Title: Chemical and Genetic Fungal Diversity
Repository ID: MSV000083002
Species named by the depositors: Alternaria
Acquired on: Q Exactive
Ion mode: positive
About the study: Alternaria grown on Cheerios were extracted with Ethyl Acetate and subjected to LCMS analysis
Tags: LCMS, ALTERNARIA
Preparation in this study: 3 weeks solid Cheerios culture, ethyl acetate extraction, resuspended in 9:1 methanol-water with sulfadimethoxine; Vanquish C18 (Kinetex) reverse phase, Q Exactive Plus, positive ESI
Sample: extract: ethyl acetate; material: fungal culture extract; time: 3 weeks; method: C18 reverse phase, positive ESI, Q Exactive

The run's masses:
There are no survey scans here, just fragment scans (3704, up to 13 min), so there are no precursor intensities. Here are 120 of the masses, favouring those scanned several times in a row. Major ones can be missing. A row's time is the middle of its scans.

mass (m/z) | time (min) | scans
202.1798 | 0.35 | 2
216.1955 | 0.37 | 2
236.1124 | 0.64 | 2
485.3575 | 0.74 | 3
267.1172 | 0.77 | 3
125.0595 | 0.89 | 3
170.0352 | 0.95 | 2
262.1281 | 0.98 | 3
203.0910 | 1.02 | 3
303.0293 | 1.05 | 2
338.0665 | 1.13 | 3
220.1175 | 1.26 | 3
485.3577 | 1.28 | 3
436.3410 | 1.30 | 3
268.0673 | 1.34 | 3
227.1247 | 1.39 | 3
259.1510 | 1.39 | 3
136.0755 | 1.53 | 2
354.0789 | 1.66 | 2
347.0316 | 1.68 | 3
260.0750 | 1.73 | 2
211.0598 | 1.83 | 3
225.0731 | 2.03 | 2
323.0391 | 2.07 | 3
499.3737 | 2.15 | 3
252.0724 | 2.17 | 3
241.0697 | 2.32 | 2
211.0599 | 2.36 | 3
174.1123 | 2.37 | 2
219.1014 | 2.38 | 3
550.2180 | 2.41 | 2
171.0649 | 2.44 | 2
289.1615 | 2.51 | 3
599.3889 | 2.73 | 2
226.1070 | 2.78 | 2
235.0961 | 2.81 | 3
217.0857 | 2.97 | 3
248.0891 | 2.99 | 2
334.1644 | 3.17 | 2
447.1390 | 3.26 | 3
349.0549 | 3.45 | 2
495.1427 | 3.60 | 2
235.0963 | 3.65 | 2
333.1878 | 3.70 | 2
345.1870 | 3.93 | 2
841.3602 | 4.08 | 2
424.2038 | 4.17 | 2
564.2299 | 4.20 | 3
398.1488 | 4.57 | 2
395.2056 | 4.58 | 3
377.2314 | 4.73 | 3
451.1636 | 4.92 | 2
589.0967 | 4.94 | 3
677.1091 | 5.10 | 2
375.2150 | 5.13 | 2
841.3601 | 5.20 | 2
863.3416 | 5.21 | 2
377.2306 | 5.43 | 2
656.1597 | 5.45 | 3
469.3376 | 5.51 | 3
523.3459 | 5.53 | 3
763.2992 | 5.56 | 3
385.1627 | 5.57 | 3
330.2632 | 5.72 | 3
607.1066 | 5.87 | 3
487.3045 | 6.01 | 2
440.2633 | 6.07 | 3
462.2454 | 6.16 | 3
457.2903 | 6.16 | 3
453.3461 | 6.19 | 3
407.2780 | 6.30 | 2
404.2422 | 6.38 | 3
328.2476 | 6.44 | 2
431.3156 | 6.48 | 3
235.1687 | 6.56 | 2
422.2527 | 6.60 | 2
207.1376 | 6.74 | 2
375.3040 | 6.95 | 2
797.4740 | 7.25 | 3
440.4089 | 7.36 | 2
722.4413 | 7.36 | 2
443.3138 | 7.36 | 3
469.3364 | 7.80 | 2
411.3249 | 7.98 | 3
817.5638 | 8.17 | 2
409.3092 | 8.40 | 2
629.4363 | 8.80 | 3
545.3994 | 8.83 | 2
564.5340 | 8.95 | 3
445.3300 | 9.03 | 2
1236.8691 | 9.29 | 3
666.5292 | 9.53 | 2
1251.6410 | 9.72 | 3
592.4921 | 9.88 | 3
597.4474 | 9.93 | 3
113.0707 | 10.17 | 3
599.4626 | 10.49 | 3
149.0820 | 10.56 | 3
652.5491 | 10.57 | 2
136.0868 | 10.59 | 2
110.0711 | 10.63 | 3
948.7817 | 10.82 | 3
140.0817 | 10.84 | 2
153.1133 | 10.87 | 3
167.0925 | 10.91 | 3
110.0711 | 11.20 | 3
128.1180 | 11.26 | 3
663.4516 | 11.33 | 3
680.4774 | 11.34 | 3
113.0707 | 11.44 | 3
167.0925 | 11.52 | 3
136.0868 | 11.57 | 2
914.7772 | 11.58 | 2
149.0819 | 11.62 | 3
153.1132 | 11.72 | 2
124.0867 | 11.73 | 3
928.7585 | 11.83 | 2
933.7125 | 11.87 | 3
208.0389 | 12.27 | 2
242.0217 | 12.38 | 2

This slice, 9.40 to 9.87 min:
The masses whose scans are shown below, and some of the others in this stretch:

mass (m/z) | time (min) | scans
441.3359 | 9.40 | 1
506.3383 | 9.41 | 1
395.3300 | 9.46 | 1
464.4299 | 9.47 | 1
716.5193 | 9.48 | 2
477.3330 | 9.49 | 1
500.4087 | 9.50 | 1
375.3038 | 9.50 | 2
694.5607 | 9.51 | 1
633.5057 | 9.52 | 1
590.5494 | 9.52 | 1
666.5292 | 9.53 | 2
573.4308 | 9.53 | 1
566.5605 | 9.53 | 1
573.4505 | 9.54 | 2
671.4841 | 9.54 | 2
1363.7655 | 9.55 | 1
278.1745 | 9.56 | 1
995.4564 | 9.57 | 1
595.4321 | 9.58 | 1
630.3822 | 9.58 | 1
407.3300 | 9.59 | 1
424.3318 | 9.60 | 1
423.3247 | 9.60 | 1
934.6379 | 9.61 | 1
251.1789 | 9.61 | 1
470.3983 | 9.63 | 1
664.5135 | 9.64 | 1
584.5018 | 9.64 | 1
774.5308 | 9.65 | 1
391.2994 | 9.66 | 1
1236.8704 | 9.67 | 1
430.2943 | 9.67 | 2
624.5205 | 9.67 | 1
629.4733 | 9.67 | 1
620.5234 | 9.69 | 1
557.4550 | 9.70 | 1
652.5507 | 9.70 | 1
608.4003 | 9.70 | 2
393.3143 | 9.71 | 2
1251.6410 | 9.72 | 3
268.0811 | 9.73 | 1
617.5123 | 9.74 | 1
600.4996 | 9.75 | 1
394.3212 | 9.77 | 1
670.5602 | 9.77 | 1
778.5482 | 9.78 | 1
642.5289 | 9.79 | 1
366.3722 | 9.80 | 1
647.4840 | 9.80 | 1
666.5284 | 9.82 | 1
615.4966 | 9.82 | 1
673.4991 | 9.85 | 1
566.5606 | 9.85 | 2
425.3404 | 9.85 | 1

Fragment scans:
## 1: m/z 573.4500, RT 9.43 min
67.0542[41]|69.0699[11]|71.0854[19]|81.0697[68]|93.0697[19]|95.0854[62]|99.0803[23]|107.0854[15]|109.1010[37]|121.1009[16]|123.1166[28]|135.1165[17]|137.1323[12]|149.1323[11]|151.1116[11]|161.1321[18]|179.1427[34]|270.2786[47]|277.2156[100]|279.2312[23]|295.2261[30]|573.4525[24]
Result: Tentative composition C36H61O5+. (p = 0.55).
Annotated peaks:
  m/z 67.0542 C5H7+
  m/z 69.0699 C5H9+
  m/z 71.0854 C5H11+
  m/z 81.0697 C6H9+
  m/z 93.0697 C7H9+
  m/z 95.0854 C7H11+
  m/z 99.0803 C6H11O+
  m/z 107.0854 C8H11+
  m/z 109.1010 C8H13+
  m/z 121.1009 C9H13+
  m/z 123.1166 C9H15+
  m/z 135.1165 C10H15+
  m/z 137.1323 C10H17+
  m/z 149.1323 C11H17+
  m/z 151.1116 C10H15O+
  m/z 161.1321 C12H17+
  m/z 179.1427 C12H19O+
  m/z 277.2156 C18H29O2+
  m/z 279.2312 C18H31O2+
  m/z 295.2261 C18H31O3+
  m/z 573.4525 precursor

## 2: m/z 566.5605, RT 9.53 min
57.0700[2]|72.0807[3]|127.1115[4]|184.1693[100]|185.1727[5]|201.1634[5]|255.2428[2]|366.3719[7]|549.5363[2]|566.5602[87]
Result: C35H72N3O2+; most likely C35H71N3O2 as [M+H]+. No structure assigned. (p = 0.88).
Annotated peaks:
  m/z 127.1115 C8H15O+
  m/z 184.1693 C11H22NO+
  m/z 201.1634 C15H21+
  m/z 366.3719 C24H48NO+
  m/z 566.5602 precursor
Structure candidates for C35H71N3O2 [M+H]+, most likely first:
  CCCCCCCCCCCCCCCCCCCC(=O)NCCCCNCCCNC(=O)CCCCCCC (in silico): 0.14
  other: 0.86

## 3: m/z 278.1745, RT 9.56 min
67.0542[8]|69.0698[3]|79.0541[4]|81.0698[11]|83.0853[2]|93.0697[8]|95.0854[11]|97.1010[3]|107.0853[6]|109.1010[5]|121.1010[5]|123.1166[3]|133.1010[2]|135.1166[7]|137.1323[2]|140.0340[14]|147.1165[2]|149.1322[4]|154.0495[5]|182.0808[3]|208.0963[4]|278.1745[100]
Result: C16H24NO3+; most likely C16H23NO3 as [M+H]+. No structure assigned. (p = 0.97).
Annotated peaks:
  m/z 67.0542 C5H7+
  m/z 69.0698 C5H9+
  m/z 79.0541 C6H7+
  m/z 81.0698 C6H9+
  m/z 83.0853 C6H11+
  m/z 93.0697 C7H9+
  m/z 95.0854 C7H11+
  m/z 97.1010 C7H13+
  m/z 107.0853 C8H11+
  m/z 109.1010 C8H13+
  m/z 121.1010 C9H13+
  m/z 123.1166 C9H15+
  m/z 133.1010 C10H13+
  m/z 135.1166 C10H15+
  m/z 137.1323 C10H17+
  m/z 140.0340 C6H6NO3+
  m/z 147.1165 C11H15+
  m/z 149.1322 C11H17+
  m/z 154.0495 C7H8NO3+
  m/z 182.0808 C9H12NO3+ (loss of C7H12)
  m/z 208.0963 C11H14NO3+ (loss of C5H10)
  m/z 278.1745 precursor
Structure candidates for C16H23NO3 [M+H]+, most likely first:
  Cordypyridone B, C=CC1(C)CC(C)CC(C)C1c1c(O)ccn(O)c1=O: 0.18
  CC1CC(C)C2c3c(ccn(O)c3=O)OC(C)C2(C)C1: 0.08
  Asperpyridone A, COn1ccc2c(c1=O)C1C(C)CC(C)CC1C(C)O2: 0.04
  Hypocrellutin A, CC1CC(C)C2c3c(ccn(O)c3=O)OC(C)(C1)C2C: 0.04
  Methyl pyridoxatin, C=CC1CC(C)CC(C)C1c1c(O)ccn(OC)c1=O: 0.03
  other: 0.63

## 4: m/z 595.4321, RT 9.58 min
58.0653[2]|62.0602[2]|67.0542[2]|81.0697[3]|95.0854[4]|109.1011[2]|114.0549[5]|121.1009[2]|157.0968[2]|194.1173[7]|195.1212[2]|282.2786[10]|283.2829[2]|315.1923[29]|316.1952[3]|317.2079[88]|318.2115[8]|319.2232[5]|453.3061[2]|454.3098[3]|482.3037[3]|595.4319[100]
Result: C36H60NaO5+; most likely C36H60O5 as [M+Na]+. No structure assigned. (p = 0.77).
Annotated peaks:
  m/z 95.0854 C7H11+
  m/z 315.1923 C18H28NaO3+
  m/z 317.2079 C18H30NaO3+
  m/z 319.2232 C18H32NaO3+
  m/z 595.4319 precursor

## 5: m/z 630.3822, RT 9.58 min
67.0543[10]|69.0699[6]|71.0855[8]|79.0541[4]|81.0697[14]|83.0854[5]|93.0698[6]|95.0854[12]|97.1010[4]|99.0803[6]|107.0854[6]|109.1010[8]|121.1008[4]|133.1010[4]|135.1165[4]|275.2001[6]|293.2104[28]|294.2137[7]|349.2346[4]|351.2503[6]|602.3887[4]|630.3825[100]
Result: C31H53N5NaO7+; most likely C31H53N5O7 as [M+Na]+. No structure assigned. This ion alone may not settle the call. (p = 0.81).
Annotated peaks:
  m/z 67.0543 C5H7+
  m/z 69.0699 C5H9+
  m/z 71.0855 C5H11+
  m/z 79.0541 C6H7+
  m/z 81.0697 C6H9+
  m/z 83.0854 C6H11+
  m/z 93.0698 C7H9+
  m/z 95.0854 C7H11+
  m/z 97.1010 C7H13+
  m/z 99.0803 C6H11O+
  m/z 107.0854 C8H11+
  m/z 109.1010 C8H13+
  m/z 121.1008 C9H13+
  m/z 133.1010 C10H13+
  m/z 135.1165 C10H15+
  m/z 275.2001 C18H27O2+
  m/z 293.2104 C18H29O3+
  m/z 602.3887 C30H53N5NaO6+ (loss of CO)
  m/z 630.3825 precursor

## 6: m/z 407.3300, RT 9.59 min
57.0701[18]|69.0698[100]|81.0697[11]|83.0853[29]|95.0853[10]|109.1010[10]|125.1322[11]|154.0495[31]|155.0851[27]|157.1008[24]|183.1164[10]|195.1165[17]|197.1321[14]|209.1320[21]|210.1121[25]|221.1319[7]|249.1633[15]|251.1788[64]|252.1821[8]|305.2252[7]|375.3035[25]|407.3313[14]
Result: Tentative composition C29H43O+. (p = 0.59).
Annotated peaks:
  m/z 57.0701 C4H9+
  m/z 69.0698 C5H9+
  m/z 81.0697 C6H9+
  m/z 83.0853 C6H11+
  m/z 95.0853 C7H11+
  m/z 109.1010 C8H13+
  m/z 125.1322 C9H17+
  m/z 155.0851 C12H11+
  m/z 157.1008 C12H13+
  m/z 183.1164 C14H15+
  m/z 195.1165 C15H15+
  m/z 197.1321 C15H17+
  m/z 209.1320 C16H17+
  m/z 221.1319 C17H17+
  m/z 249.1633 C19H21+
  m/z 251.1788 C19H23+
  m/z 305.2252 C23H29+
  m/z 375.3035 C28H39+ (loss of CH4O)
  m/z 407.3313 precursor
Structure candidates for C29H46O3 [M+H-2H2O]+, most likely first:
  COC1C=C2C(=CCC3(C)C2CCC3C(C)C=CC(C)C(C)C)C2(C)CCC(O)CC12O: 0.17
  other: 0.83

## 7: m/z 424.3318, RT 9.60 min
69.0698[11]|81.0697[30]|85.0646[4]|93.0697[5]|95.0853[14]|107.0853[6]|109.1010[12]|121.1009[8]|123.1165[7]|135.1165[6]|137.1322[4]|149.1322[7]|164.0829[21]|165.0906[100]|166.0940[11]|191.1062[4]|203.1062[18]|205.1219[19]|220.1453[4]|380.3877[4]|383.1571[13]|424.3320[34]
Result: Precursor ion composition C29H44O2+; no structure assigned.
Annotated peaks:
  m/z 69.0698 C5H9+
  m/z 81.0697 C6H9+
  m/z 93.0697 C7H9+
  m/z 95.0853 C7H11+
  m/z 107.0853 C8H11+
  m/z 109.1010 C8H13+
  m/z 121.1009 C9H13+
  m/z 123.1165 C9H15+
  m/z 135.1165 C10H15+
  m/z 137.1322 C10H17+
  m/z 149.1322 C11H17+
  m/z 164.0829 C10H12O2+•
  m/z 165.0906 C10H13O2+
  m/z 203.1062 C13H15O2+
  m/z 205.1219 C13H17O2+
  m/z 424.3320 precursor

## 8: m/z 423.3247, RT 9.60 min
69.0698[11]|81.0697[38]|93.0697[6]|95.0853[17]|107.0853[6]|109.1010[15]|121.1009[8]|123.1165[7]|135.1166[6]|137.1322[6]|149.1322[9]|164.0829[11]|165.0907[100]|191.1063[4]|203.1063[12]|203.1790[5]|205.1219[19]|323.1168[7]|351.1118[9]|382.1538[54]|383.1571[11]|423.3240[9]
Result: Tentative composition C29H43O2+. (p = 0.88).
Annotated peaks:
  m/z 69.0698 C5H9+
  m/z 81.0697 C6H9+
  m/z 93.0697 C7H9+
  m/z 95.0853 C7H11+
  m/z 107.0853 C8H11+
  m/z 109.1010 C8H13+
  m/z 121.1009 C9H13+
  m/z 123.1165 C9H15+
  m/z 135.1166 C10H15+
  m/z 137.1322 C10H17+
  m/z 149.1322 C11H17+
  m/z 164.0829 C10H12O2+•
  m/z 165.0907 C10H13O2+
  m/z 191.1063 C12H15O2+
  m/z 203.1063 C13H15O2+
  m/z 203.1790 C15H23+
  m/z 205.1219 C13H17O2+
  m/z 423.3240 precursor
Structure candidates, most likely first:
  Vatiquinone, CC(C)=CCCC(C)=CCCC(C)=CCCC(C)(O)CCC1=C(C)C(=O)C(C)=C(C)C1=O as [M+H-H2O]+: 0.27
  CC(C)=CCCC(C)=CC=CC(C)=CCCC1(C)CCc2c(C)c(O)c(C)c(C)c2O1 as [M+H]+: 0.12
  CC(C=CC1C(C)CCCC1(C)C)=CC=CC1(C)CCc2c(C)c(O)c(C)c(C)c2O1 as [M+H]+: 0.04
  other: 0.57

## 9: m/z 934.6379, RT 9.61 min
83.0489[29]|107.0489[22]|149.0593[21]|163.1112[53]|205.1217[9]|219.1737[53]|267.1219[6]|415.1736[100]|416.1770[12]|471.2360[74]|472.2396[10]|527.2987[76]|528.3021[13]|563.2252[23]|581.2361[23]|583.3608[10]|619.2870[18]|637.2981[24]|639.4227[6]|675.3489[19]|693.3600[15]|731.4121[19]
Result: Likely CC(C)(C)c1cc(CCC(=O)OCC(CO)(COC(=O)CCc2cc(C(C)(C)C)c(O)c(C(C)(C)C)c2)COC(=O)CCc2cc(C(C)(C)C)c(O)c(C(C)(C)C)c2)cc(C(C)(C)C)c1O (C56H84O10, [M+NH4]+). (p = 0.75).
Annotated peaks:
  m/z 83.0489 C5H7O+
  m/z 107.0489 C7H7O+ hydroxybenzyl
  m/z 149.0593 C9H9O2+
  m/z 163.1112 C11H15O+
  m/z 205.1217 C13H17O2+
  m/z 219.1737 C15H23O+ from *Cc1cc(C(C)(C)C)c(O)c(C(C)(C)C)c1
  m/z 267.1219 C14H19O5+
  m/z 415.1736 C23H27O7+
  m/z 471.2360 C27H35O7+
  m/z 527.2987 C31H43O7+
  m/z 581.2361 C32H37O10+
  m/z 583.3608 C35H51O7+
  m/z 637.2981 C36H45O10+
  m/z 639.4227 C39H59O7+
  m/z 693.3600 C40H53O10+
Structure candidates for C56H84O10 [M+NH4]+, most likely first:
  CC(C)(C)c1cc(CCC(=O)OCC(CO)(COC(=O)CCc2cc(C(C)(C)C)c(O)c(C(C)(C)C)c2)COC(=O)CCc2cc(C(C)(C)C)c(O)c(C(C)(C)C)c2)cc(C(C)(C)C)c1O: 0.75
  other: 0.25

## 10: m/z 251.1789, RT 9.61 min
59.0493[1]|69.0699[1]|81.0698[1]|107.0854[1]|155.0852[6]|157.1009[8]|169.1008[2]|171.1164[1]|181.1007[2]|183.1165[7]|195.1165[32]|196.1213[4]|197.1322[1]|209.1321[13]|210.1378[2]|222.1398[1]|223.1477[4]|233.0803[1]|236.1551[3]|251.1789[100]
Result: Ion formula C19H23+; adduct and structure open. (p = 0.99).
Annotated peaks:
  m/z 155.0852 C12H11+ (loss of C7H12)
  m/z 157.1009 C12H13+ (loss of C7H10)
  m/z 169.1008 C13H13+ (loss of C6H10)
  m/z 171.1164 C13H15+ (loss of C6H8)
  m/z 181.1007 C14H13+ (loss of C5H10)
  m/z 183.1165 C14H15+ (loss of C5H8)
  m/z 195.1165 C15H15+ (loss of C4H8)
  m/z 209.1321 C16H17+ (loss of C3H6)
  m/z 223.1477 C17H19+ (loss of C2H4)
  m/z 251.1789 precursor

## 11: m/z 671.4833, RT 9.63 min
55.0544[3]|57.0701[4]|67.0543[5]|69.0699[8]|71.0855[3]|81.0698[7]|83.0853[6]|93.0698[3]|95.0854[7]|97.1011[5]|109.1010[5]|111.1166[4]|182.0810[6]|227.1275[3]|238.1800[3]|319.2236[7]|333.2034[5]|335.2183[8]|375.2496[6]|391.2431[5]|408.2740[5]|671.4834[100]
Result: C39H68NaO7+; most likely C39H68O7 as [M+Na]+. No structure assigned. (p = 0.71).
Annotated peaks:
  m/z 55.0544 C4H7+
  m/z 57.0701 C4H9+
  m/z 67.0543 C5H7+
  m/z 69.0699 C5H9+
  m/z 71.0855 C5H11+
  m/z 81.0698 C6H9+
  m/z 83.0853 C6H11+
  m/z 93.0698 C7H9+
  m/z 95.0854 C7H11+
  m/z 97.1011 C7H13+
  m/z 109.1010 C8H13+
  m/z 111.1166 C8H15+
  m/z 227.1275 C12H19O4+
  m/z 319.2236 C18H32NaO3+
  m/z 333.2034 C18H30NaO4+
  m/z 335.2183 C18H32NaO4+
  m/z 375.2496 C21H36NaO4+
  m/z 671.4834 precursor

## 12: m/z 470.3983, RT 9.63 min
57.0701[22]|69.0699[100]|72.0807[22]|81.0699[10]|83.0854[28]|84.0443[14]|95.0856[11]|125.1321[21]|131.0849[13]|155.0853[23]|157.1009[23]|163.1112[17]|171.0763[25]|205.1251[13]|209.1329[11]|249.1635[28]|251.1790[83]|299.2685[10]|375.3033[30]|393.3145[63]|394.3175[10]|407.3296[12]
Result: Tentative composition C31H52NO2+. (p = 0.57).
Annotated peaks:
  m/z 57.0701 C4H9+
  m/z 69.0699 C5H9+
  m/z 81.0699 C6H9+
  m/z 83.0854 C6H11+
  m/z 95.0856 C7H11+
  m/z 125.1321 C9H17+
  m/z 131.0849 C10H11+
  m/z 155.0853 C12H11+
  m/z 157.1009 C12H13+
  m/z 163.1112 C11H15O+
  m/z 209.1329 C16H17+
  m/z 249.1635 C19H21+
  m/z 251.1790 C19H23+
  m/z 375.3033 C28H39+
  m/z 393.3145 C28H41O+
  m/z 407.3296 C29H43O+

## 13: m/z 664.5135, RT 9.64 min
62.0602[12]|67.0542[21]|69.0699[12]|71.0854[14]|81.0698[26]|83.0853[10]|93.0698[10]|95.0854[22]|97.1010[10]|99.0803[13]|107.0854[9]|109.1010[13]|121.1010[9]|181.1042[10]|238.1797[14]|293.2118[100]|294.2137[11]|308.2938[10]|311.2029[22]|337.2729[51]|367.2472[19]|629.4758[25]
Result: C39H70NO7+; most likely C39H66O7 as [M+NH4]+. No structure assigned. This scan alone may not settle the call. (p = 0.75).
Annotated peaks:
  m/z 67.0542 C5H7+
  m/z 69.0699 C5H9+
  m/z 71.0854 C5H11+
  m/z 81.0698 C6H9+
  m/z 83.0853 C6H11+
  m/z 93.0698 C7H9+
  m/z 95.0854 C7H11+
  m/z 97.1010 C7H13+
  m/z 99.0803 C6H11O+
  m/z 107.0854 C8H11+
  m/z 109.1010 C8H13+
  m/z 121.1010 C9H13+
  m/z 238.1797 C14H24NO2+
  m/z 308.2938 C20H38NO+
  m/z 337.2729 C21H37O3+
  m/z 367.2472 C21H35O5+
  m/z 629.4758 C39H65O6+ (loss of H2O + NH3)

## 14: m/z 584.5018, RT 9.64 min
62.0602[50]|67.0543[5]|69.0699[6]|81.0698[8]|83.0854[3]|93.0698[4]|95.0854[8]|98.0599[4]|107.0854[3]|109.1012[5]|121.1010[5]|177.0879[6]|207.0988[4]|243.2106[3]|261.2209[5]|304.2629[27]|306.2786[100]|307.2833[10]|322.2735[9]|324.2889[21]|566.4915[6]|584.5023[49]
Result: C38H66NO3+; most likely C38H65NO3 as [M+H]+. No structure assigned. (p = 0.71).
Annotated peaks:
  m/z 62.0602 C2H8NO+
  m/z 67.0543 C5H7+
  m/z 69.0699 C5H9+
  m/z 81.0698 C6H9+
  m/z 93.0698 C7H9+
  m/z 95.0854 C7H11+
  m/z 109.1012 C8H13+
  m/z 121.1010 C9H13+
  m/z 261.2209 C18H29O+
  m/z 304.2629 C20H34NO+
  m/z 306.2786 C20H36NO+
  m/z 322.2735 C20H36NO2+
  m/z 324.2889 C20H38NO2+
  m/z 566.4915 C38H64NO2+ (loss of H2O)
  m/z 584.5023 precursor
Structure candidates for C38H65NO3 [M+H]+, most likely first:
  CCC=CCC=CCC=CCCCCCCCC(=O)OCCNC(=O)CCCCCCCC=CCC=CCCCCC (in silico): 0.10
  CCC=CCC=CCC=CCCCCCCCC(=O)N(CCO)C(=O)CCCCCCCC=CCC=CCCCCC (in silico): 0.05
  other: 0.85

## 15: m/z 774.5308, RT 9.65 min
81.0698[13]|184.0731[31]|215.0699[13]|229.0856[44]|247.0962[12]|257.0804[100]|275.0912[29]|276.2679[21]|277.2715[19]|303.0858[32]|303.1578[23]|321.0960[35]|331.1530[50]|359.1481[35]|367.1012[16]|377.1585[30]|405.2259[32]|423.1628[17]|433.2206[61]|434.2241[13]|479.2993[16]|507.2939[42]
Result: Fragments with one fitting formula: 81.0698 C6H9+. No formula scored well. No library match.

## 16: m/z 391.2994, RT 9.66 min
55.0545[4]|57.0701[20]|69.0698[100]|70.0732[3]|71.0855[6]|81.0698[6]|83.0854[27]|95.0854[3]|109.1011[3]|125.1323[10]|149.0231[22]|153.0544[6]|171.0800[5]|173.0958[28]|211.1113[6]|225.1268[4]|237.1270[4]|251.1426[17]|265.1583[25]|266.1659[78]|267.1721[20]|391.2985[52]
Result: Fragments with one fitting formula: 153.0544 C8H9O3+, 125.1323 C9H17+, 83.0854 C6H11+, 81.0698 C6H9+, 71.0855 C5H11+, 69.0698 C5H9+, 57.0701 C4H9+. Ranked ion formulas (unconfirmed): C28H39O+ 0.39. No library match.

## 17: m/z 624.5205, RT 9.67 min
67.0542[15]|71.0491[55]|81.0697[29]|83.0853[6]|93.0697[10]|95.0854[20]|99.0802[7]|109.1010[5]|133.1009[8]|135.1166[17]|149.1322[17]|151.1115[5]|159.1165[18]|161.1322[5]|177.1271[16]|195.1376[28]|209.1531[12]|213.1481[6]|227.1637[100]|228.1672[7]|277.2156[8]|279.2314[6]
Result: Fragments with one fitting formula: 161.1322 C12H17+, 159.1165 C12H15+, 151.1115 C10H15O+, 149.1322 C11H17+, 135.1166 C10H15+, 133.1009 C10H13+, 109.1010 C8H13+, 99.0802 C6H11O+, 95.0854 C7H11+, 93.0697 C7H9+, 83.0853 C6H11+, 81.0697 C6H9+, 71.0491 C4H7O+, 67.0542 C5H7+. Ranked ion formulas (unconfirmed): C37H70NO6+ 0.38. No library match.

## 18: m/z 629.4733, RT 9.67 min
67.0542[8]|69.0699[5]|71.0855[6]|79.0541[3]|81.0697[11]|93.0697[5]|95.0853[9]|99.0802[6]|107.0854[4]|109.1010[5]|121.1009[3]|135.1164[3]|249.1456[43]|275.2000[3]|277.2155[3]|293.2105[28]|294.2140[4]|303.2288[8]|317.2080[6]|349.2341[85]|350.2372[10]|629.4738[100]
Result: Tentative composition C37H66NaO6+. (p = 0.74).
Annotated peaks:
  m/z 67.0542 C5H7+
  m/z 69.0699 C5H9+
  m/z 71.0855 C5H11+
  m/z 81.0697 C6H9+
  m/z 93.0697 C7H9+
  m/z 95.0853 C7H11+
  m/z 99.0802 C6H11O+
  m/z 107.0854 C8H11+
  m/z 109.1010 C8H13+
  m/z 249.1456 C13H22NaO3+
  m/z 293.2105 C18H29O3+
  m/z 303.2288 C18H32NaO2+
  m/z 317.2080 C18H30NaO3+
  m/z 349.2341 C19H34NaO4+
  m/z 629.4738 precursor
Structure candidates for C37H66O6 [M+Na]+, most likely first:
  muricin I, CCCCCC=CCCC(O)C(O)CCCCC(O)C1CCC(CCCCCCCCCCCCC2=CC(C)OC2=O)O1: 0.07
  other: 0.93

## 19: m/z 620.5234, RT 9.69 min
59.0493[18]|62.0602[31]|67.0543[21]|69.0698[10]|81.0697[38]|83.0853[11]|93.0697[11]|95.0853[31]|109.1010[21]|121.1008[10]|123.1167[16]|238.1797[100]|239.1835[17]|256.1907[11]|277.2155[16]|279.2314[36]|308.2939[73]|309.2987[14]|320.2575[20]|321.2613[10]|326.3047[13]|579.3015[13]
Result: Tentative composition C38H70NO5+. This scan alone may not settle the call. (p = 0.79).
Annotated peaks:
  m/z 59.0493 C3H7O+
  m/z 62.0602 C2H8NO+
  m/z 67.0543 C5H7+
  m/z 69.0698 C5H9+
  m/z 81.0697 C6H9+
  m/z 83.0853 C6H11+
  m/z 93.0697 C7H9+
  m/z 95.0853 C7H11+
  m/z 109.1010 C8H13+
  m/z 121.1008 C9H13+
  m/z 123.1167 C9H15+
  m/z 238.1797 C14H24NO2+
  m/z 256.1907 C14H26NO3+
  m/z 277.2155 C18H29O2+
  m/z 279.2314 C18H31O2+
  m/z 308.2939 C20H38NO+
  m/z 320.2575 C20H34NO2+
  m/z 326.3047 C20H40NO2+

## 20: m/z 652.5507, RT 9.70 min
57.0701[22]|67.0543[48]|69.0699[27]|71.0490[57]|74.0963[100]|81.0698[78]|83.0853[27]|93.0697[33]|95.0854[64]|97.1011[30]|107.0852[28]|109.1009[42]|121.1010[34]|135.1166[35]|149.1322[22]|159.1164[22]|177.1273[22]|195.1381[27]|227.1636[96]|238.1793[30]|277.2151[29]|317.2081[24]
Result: Tentative composition C39H74NO6+. This ion alone may not settle the call. (p = 0.90).
Annotated peaks:
  m/z 57.0701 C4H9+
  m/z 67.0543 C5H7+
  m/z 69.0699 C5H9+
  m/z 71.0490 C4H7O+
  m/z 74.0963 C4H12N+
  m/z 81.0698 C6H9+
  m/z 83.0853 C6H11+
  m/z 93.0697 C7H9+
  m/z 95.0854 C7H11+
  m/z 97.1011 C7H13+
  m/z 107.0852 C8H11+
  m/z 109.1009 C8H13+
  m/z 121.1010 C9H13+
  m/z 135.1166 C10H15+
  m/z 149.1322 C11H17+
  m/z 159.1164 C12H15+
  m/z 177.1273 C12H17O+
  m/z 195.1381 C12H19O2+
  m/z 227.1636 C13H23O3+
  m/z 238.1793 C14H24NO2+
  m/z 277.2151 C18H29O2+

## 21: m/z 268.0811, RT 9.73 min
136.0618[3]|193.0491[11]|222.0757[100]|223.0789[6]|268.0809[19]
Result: C12H14NO6+; most likely C12H13NO6 as [M+H]+. No structure assigned. (p = 0.82).
Annotated peaks:
  m/z 193.0491 C10H9O4+ (loss of C2H5NO2)
  m/z 222.0757 C11H12NO4+ (loss of CH2O2)
  m/z 268.0809 precursor

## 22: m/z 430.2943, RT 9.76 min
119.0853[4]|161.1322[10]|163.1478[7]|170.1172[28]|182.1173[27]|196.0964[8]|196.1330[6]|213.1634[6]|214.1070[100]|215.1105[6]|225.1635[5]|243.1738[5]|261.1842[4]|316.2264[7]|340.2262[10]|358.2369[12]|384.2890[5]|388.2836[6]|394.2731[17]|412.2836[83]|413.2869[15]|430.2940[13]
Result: Level 2: C26H39NO4 | [M+H]+ | CCC(C)c1c(O)c(C(=O)C2C3C(C)CC(C)CC3C=CC2C2(C)OC2C)c(O)n1C.
Annotated peaks:
  m/z 119.0853 C9H11+
  m/z 161.1322 C12H17+
  m/z 163.1478 C12H19+
  m/z 170.1172 C9H16NO2+ from *c1c(O)c(C(C)CC)n(C)c1O
  m/z 182.1173 C10H16NO2+
  m/z 196.0964 C10H14NO3+ from *C(=O)c1c(O)c(C(C)CC)n(C)c1O
  m/z 196.1330 C11H18NO2+
  m/z 213.1634 C16H21+
  m/z 214.1070 C10H16NO4+
  m/z 225.1635 C17H21+
  m/z 243.1738 C17H23O+
  m/z 261.1842 C17H25O2+ from *C(=O)C1C2C(C)CC(C)CC2C=CC1C1(C)OC1C
  m/z 316.2264 C20H30NO2+
  m/z 340.2262 C22H30NO2+ (loss of C4H10O2)
  m/z 358.2369 C22H32NO3+ from *C1C=CC2CC(C)CC(C)C2C1C(=O)c1c(O)c(C(C)CC)n(C)c1O
  m/z 384.2890 C25H38NO2+ (loss of CH2O2)
  m/z 388.2836 C24H38NO3+ (loss of C2H2O)
  m/z 394.2731 C26H36NO2+ (loss of 2 H2O)
  m/z 412.2836 C26H38NO3+ (loss of H2O)
  m/z 430.2940 precursor

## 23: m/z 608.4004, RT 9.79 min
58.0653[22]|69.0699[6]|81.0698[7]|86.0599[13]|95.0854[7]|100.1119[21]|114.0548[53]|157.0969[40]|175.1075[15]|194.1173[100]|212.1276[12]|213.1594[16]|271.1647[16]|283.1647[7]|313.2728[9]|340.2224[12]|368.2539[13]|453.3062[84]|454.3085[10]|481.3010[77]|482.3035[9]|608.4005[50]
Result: C31H54N5O7+; most likely C31H53N5O7 as [M+H]+. No structure assigned. (p = 0.99). Likely class: Peptidomimetics.
Annotated peaks:
  m/z 58.0653 C3H8N+
  m/z 69.0699 C5H9+
  m/z 81.0698 C6H9+
  m/z 86.0599 C4H8NO+
  m/z 95.0854 C7H11+
  m/z 100.1119 C6H14N+
  m/z 114.0548 C5H8NO2+
  m/z 157.0969 C7H13N2O2+
  m/z 175.1075 C7H15N2O3+
  m/z 194.1173 C11H16NO2+
  m/z 212.1276 C11H18NO3+
  m/z 213.1594 C11H21N2O2+
  m/z 271.1647 C13H23N2O4+
  m/z 283.1647 C14H23N2O4+
  m/z 313.2728 C19H37O3+
  m/z 340.2224 C17H30N3O4+
  m/z 368.2539 C19H34N3O4+
  m/z 453.3062 C23H41N4O5+
  m/z 481.3010 C24H41N4O6+
  m/z 608.4005 precursor
Structure candidates for C31H53N5O7 [M+H]+, most likely first:
  CCC(C)C1NC(=O)C2CCCN2C(=O)C(C(C)CC)OC(=O)CCNC(=O)C(C)N(C)C(=O)C(C(C)CC)N(C)C1=O: 0.07
  CCC(C)C1N=C(O)C2CCCN2C(=O)C(CC(C)C)OC(=O)CCN=C(O)C(C)N(C)C(=O)C(C(C)CC)N(C)C1=O: 0.06
  other: 0.87

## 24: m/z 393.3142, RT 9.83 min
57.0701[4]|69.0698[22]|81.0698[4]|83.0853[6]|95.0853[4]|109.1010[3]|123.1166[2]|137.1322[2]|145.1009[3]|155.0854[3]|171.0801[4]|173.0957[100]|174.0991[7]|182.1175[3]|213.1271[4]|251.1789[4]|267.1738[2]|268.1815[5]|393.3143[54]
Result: Ion formula C28H41O+; adduct and structure open. (p = 0.97).
Annotated peaks:
  m/z 57.0701 C4H9+
  m/z 69.0698 C5H9+
  m/z 83.0853 C6H11+
  m/z 173.0957 C12H13O+
  m/z 251.1789 C19H23+
  m/z 393.3143 precursor

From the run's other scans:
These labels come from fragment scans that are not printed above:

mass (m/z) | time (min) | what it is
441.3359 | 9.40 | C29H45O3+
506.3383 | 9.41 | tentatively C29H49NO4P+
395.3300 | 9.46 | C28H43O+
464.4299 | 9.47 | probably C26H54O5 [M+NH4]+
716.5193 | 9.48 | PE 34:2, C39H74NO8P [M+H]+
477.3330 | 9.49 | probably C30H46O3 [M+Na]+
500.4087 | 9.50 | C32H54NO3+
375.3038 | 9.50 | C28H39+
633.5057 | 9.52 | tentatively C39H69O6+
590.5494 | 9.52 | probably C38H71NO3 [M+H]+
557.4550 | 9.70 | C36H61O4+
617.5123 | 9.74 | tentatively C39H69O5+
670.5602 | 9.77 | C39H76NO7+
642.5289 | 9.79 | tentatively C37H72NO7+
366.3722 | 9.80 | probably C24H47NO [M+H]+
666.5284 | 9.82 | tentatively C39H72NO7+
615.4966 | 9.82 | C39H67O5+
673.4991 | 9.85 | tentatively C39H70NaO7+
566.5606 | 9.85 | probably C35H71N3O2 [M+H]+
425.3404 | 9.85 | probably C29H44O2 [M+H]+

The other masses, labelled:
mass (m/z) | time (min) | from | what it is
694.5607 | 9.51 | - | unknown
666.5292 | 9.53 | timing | probably [M+NH4]+ of the molecule that gives 671.4841 (C39H68O7)
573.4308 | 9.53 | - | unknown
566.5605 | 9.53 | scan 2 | probably C35H71N3O2 [M+H]+
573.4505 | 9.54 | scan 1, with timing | probably [M+H]+ of the molecule that gives 595.4321 (C36H60O5)
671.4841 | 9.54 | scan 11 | probably C39H68O7 [M+Na]+
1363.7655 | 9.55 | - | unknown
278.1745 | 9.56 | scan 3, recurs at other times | probably C16H23NO3 [M+H]+ (perhaps background, or a peak's tail)
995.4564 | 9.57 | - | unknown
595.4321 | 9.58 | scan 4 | probably C36H60O5 [M+Na]+
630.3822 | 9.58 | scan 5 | probably C31H53N5O7 [M+Na]+
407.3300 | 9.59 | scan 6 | tentatively C29H43O+
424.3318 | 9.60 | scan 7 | C29H44O2+
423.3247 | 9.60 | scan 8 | tentatively C29H43O2+
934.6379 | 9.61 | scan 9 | likely CC(C)(C)c1cc(CCC(=O)OCC(CO)(COC(=O)CCc2cc(C(C)(C)C)c(O)c(C(C)(C)C)c2)COC(=O)CCc2cc(C(C)(C)C)c(O)c(C(C)(C)C)c2)cc(C(C)(C)C)c1O, C56H84O10 [M+NH4]+, usually a lab contaminant
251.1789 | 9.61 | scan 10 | C19H23+
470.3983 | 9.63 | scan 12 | tentatively C31H52NO2+
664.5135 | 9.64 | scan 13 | probably C39H66O7 [M+NH4]+
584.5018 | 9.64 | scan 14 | probably C38H65NO3 [M+H]+
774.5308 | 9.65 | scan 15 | unknown
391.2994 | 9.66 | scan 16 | unknown
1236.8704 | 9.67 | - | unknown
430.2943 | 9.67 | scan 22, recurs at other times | putatively CCC(C)c1c(O)c(C(=O)C2C3C(C)CC(C)CC3C=CC2C2(C)OC2C)c(O)n1C, C26H39NO4 [M+H]+ (perhaps background, or a peak's tail)
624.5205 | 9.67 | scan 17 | unknown
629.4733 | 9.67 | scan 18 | tentatively C37H66NaO6+
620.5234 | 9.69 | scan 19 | tentatively C38H70NO5+
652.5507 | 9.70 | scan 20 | tentatively C39H74NO6+
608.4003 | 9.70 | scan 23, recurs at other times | probably C31H53N5O7 [M+H]+ (perhaps background, or a peak's tail)
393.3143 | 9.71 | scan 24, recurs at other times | C28H41O+ (perhaps background, or a peak's tail)
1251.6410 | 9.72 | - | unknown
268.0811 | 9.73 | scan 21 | probably C12H13NO6 [M+H]+
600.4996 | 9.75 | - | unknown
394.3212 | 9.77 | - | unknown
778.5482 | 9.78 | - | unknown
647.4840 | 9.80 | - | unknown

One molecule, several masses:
- At 9.54 min, 2 masses probably come from one molecule, C39H68O7: 671.4841 [M+Na]+ and 666.5292 [M+NH4]+.
- At 9.58 min, 2 masses probably come from one molecule, C36H60O5: 595.4321 [M+Na]+ and 573.4505 [M+H]+.